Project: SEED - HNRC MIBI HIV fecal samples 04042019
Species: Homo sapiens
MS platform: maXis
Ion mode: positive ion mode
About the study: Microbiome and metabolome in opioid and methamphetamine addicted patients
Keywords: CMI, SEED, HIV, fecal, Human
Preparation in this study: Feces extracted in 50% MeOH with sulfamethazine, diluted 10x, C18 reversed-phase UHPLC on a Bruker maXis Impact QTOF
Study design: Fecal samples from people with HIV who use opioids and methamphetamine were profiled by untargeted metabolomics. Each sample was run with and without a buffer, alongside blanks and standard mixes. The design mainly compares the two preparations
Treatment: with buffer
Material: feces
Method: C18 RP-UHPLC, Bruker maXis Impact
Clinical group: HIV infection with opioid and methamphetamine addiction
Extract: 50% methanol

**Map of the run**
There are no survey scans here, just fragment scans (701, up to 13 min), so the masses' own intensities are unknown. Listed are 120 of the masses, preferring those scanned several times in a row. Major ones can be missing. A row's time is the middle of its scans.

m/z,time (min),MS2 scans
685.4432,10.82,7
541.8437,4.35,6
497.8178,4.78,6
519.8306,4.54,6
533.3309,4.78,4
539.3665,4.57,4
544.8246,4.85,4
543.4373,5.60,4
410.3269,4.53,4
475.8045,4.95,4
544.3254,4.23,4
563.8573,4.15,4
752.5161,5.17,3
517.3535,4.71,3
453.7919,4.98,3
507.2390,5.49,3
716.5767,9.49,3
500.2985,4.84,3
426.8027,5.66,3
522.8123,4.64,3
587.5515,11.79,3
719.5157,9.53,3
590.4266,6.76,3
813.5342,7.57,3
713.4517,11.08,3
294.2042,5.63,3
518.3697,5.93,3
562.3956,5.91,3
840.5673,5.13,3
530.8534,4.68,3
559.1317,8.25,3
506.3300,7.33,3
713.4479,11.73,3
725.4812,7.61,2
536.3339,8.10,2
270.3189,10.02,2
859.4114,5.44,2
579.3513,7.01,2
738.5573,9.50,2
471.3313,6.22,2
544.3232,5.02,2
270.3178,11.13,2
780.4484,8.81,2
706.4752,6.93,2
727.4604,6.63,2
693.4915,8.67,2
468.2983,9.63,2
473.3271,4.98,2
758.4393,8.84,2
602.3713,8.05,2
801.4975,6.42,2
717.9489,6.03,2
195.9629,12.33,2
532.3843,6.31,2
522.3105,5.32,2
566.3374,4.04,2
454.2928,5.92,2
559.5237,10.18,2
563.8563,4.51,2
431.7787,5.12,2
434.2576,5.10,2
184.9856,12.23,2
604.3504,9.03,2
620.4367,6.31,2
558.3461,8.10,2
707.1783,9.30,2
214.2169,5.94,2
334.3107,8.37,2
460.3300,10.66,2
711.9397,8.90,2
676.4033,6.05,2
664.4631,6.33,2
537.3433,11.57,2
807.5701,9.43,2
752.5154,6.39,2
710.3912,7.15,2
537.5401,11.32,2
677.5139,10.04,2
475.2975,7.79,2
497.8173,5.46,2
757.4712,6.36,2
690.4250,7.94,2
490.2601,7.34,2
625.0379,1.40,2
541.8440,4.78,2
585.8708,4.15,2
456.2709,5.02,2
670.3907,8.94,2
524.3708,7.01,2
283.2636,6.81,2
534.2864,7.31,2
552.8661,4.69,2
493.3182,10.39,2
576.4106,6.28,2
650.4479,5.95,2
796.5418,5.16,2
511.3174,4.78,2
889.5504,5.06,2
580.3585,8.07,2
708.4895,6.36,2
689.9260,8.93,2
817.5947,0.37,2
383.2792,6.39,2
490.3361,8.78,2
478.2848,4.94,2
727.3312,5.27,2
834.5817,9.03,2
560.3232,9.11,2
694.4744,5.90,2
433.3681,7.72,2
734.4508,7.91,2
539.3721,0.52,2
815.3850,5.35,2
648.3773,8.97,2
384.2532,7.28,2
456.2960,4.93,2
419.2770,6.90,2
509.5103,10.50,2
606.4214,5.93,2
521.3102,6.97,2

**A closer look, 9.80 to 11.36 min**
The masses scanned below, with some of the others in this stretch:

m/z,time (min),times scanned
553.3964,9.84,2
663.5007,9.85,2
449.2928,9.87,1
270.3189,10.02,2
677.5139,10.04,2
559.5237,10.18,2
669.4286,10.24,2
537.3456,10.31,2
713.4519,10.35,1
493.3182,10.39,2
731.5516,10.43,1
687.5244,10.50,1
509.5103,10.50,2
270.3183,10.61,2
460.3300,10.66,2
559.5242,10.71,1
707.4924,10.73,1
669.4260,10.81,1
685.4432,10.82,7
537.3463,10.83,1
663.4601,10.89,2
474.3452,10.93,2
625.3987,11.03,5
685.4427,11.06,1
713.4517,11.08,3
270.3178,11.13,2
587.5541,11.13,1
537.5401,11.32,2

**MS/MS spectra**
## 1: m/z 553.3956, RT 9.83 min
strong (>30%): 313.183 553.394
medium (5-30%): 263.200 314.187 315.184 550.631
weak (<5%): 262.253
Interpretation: Likely formula C30H58O5S ([M+Na]+, ion C30H58NaO5S+). (p = 0.70).
Possible structures for C30H58O5S [M+Na]+ (probability):
  Didodecyl 3,3'-sulphinylbispropionate, CCCCCCCCCCCCOC(=O)CC[S+]([O-])CCC(=O)OCCCCCCCCCCCC, p=0.37
  not listed, p=0.63

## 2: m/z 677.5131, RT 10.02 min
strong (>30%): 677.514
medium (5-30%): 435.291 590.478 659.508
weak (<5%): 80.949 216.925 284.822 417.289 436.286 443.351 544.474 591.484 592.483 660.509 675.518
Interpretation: Likely formula C37H70N2O7 ([M+Na]+, ion C37H70N2NaO7+).

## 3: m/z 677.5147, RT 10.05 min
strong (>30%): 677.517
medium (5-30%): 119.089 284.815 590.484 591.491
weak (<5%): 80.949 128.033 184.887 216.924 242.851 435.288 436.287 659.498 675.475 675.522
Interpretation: Tentative composition C44H69O5+. This ion alone may not settle the call.

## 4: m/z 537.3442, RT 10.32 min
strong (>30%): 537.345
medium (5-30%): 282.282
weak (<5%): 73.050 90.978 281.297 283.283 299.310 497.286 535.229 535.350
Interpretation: Tentative composition C28H50NaO8+. This ion alone may not settle the call.

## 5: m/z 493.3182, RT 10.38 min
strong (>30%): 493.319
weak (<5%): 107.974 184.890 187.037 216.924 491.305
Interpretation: Tentative composition C26H46NaO7+. This ion alone may not settle the call.

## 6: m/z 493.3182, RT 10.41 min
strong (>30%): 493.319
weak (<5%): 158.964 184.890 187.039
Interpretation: Tentative composition C26H46NaO7+. This ion alone may not settle the call.

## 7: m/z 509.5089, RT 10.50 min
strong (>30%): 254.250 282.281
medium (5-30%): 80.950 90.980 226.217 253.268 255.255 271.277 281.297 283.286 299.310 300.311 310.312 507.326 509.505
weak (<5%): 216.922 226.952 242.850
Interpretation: Likely formula C32H64N2O2 ([M+H]+, ion C32H65N2O2+). (p = 0.95). Likely class: Fatty Acyls.
Possible structures for C32H64N2O2 [M+H]+ (probability):
  N-[2-(tetradecanoylamino)ethyl]hexadecanamide, CCCCCCCCCCCCCCCC(=O)NCCNC(=O)CCCCCCCCCCCCC, p=0.50
  not listed, p=0.50
Peaks:
  m/z 226.217 C14H28NO+
  m/z 254.250 C16H32NO+
  m/z 271.277 C16H35N2O+
  m/z 281.297 C18H37N2+
  m/z 282.281 C18H36NO+
  m/z 310.312 C20H40NO+ (loss of C12H25NO)
  m/z 509.505 C32H65N2O2+ (precursor)

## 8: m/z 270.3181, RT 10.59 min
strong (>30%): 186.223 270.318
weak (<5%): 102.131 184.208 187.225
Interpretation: Ion formula C18H40N+; adduct and structure open. (p = 1.00). Likely class: Organonitrogen compounds.
Peaks:
  m/z 184.208 C12H26N+ (loss of C6H14)
  m/z 186.223 C12H28N+ (loss of C6H12)
  m/z 270.318 C18H40N+ (precursor)

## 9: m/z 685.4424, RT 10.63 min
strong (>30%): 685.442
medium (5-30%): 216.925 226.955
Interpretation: Ion formula C42H63NaO4P+; adduct and structure open. This ion alone may not settle the call.

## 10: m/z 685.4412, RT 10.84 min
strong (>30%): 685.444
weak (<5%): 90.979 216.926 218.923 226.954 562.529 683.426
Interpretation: Tentative composition C42H63NaO4P+. This ion alone may not settle the call.

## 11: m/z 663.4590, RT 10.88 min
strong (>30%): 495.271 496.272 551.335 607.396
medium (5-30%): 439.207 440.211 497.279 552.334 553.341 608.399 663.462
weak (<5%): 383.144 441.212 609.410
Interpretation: Likely formula C42H63O4P ([M+H]+, ion C42H64O4P+). A better scan would help confirm this. (p = 0.77).
Possible structures for C42H63O4P [M+H]+ (probability):
  Tris(2,4-di-tert-butylphenyl)phosphate, CC(C)(C)c1ccc(OP(=O)(Oc2ccc(C(C)(C)C)cc2C(C)(C)C)Oc2ccc(C(C)(C)C)cc2C(C)(C)C)c(C(C)(C)C)c1, p=0.25
  tris(2,6-ditert-butylphenyl) phosphate, CC(C)(C)c1cccc(C(C)(C)C)c1OP(=O)(Oc1c(C(C)(C)C)cccc1C(C)(C)C)Oc1c(C(C)(C)C)cccc1C(C)(C)C, p=0.03
  not listed, p=0.72
Peaks:
  m/z 383.144 C22H24O4P+
  m/z 439.207 C26H32O4P+
  m/z 495.271 C30H40O4P+ (loss of C12H24)
  m/z 497.279 C30H42O4P+ (loss of C12H22)
  m/z 607.396 C38H56O4P+ (loss of C4H8)
  m/z 663.462 C42H64O4P+ (precursor)

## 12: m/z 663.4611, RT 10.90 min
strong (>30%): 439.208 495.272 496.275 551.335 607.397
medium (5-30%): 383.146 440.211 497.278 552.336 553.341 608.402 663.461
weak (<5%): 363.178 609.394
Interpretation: [M+H]+ of C42H63O4P, probably Tris(2,4-di-tert-butylphenyl)phosphate, CC(C)(C)c1ccc(OP(=O)(Oc2ccc(C(C)(C)C)cc2C(C)(C)C)Oc2ccc(C(C)(C)C)cc2C(C)(C)C)c(C(C)(C)C)c1. Some main peaks are unassigned, so the spectrum may be mixed.

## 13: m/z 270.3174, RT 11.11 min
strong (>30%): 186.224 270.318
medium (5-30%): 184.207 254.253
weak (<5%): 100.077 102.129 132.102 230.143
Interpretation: Ion formula C18H40N+; adduct and structure open. A better scan would help confirm this.

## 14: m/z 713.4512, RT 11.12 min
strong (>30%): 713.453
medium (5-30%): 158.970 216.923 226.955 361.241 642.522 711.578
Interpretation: Tentative composition C36H66NaO12+. This ion alone may not settle the call.

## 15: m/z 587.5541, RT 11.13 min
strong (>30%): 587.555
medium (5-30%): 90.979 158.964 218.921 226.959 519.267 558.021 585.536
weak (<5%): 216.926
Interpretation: Reads as inorganic or metal-containing ion. (p = 0.80)

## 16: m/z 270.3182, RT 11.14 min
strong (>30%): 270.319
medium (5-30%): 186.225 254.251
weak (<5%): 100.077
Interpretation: Tentative composition C18H40N+. A better scan would help confirm this.

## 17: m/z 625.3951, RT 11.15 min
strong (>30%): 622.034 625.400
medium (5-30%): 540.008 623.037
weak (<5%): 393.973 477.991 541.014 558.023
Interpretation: Tentative composition C32H58NaO10+. This ion alone may not settle the call. Some main peaks are unassigned, so the spectrum may be mixed.

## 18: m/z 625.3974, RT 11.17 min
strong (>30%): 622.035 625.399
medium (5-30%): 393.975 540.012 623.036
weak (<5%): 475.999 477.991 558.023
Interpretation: Tentative composition C32H58NaO10+. This ion alone may not settle the call. Some main peaks are unassigned, so the spectrum may be mixed.

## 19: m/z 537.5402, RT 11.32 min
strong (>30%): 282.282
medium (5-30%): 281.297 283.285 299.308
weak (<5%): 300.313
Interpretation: Tentatively N-[2-(hexadecanoylamino)ethyl]hexadecanamide, CCCCCCCCCCCCCCCC(=O)NCCNC(=O)CCCCCCCCCCCCCCC or a related isomer (C34H68N2O2, [M+H]+). (p = 0.68). Likely class: Fatty Acyls.
Peaks:
  m/z 281.297 C18H37N2+
  m/z 282.282 C18H36NO+
  m/z 299.308 C18H39N2O+

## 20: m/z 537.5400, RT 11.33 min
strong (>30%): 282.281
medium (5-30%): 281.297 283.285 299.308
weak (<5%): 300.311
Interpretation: Tentatively N-[2-(hexadecanoylamino)ethyl]hexadecanamide, CCCCCCCCCCCCCCCC(=O)NCCNC(=O)CCCCCCCCCCCCCCC or a related isomer (C34H68N2O2, [M+H]+). (p = 0.68). Likely class: Fatty Acyls.
Peaks:
  m/z 281.297 C18H37N2+
  m/z 282.281 C18H36NO+
  m/z 299.308 C18H39N2O+

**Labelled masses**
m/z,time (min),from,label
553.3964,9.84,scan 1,probably C30H58O5S [M+Na]+
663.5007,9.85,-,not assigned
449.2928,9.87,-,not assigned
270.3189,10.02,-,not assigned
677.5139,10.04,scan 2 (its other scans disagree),probably C37H70N2O7 [M+Na]+
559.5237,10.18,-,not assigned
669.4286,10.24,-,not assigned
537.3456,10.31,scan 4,tentatively C28H50NaO8+
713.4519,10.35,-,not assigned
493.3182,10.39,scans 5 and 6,tentatively C26H46NaO7+
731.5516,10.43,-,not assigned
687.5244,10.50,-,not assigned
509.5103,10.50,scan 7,probably C32H64N2O2 [M+H]+
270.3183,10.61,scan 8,C18H40N+
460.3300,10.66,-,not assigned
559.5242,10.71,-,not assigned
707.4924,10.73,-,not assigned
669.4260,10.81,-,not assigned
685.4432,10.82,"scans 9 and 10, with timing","probably [M+Na]+ of the molecule that gives 663.4601 (likely Tris(2,4-di-tert-butylphenyl)phosphate), usually a lab contaminant"
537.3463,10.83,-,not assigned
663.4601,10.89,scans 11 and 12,"likely Tris(2,4-di-tert-butylphenyl)phosphate, C42H63O4P [M+H]+ (the spectrum may be mixed), usually a lab contaminant"
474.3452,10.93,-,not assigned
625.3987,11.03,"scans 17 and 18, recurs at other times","tentatively C32H58NaO10+ (the spectrum may be mixed) (perhaps background, or a peak's tail)"
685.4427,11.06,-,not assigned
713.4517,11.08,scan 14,tentatively C36H66NaO12+
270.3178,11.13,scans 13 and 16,probably C18H40N+
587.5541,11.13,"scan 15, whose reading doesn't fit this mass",not assigned
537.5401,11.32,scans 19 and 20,"tentatively N-[2-(hexadecanoylamino)ethyl]hexadecanamide or an isomer, C34H68N2O2 [M+H]+, usually a lab contaminant"

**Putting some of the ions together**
- At 10.89 min, 2 masses probably come from one molecule, likely Tris(2,4-di-tert-butylphenyl)phosphate (C42H63O4P), usually a lab contaminant: 663.4601 [M+H]+ and 685.4432 [M+Na]+.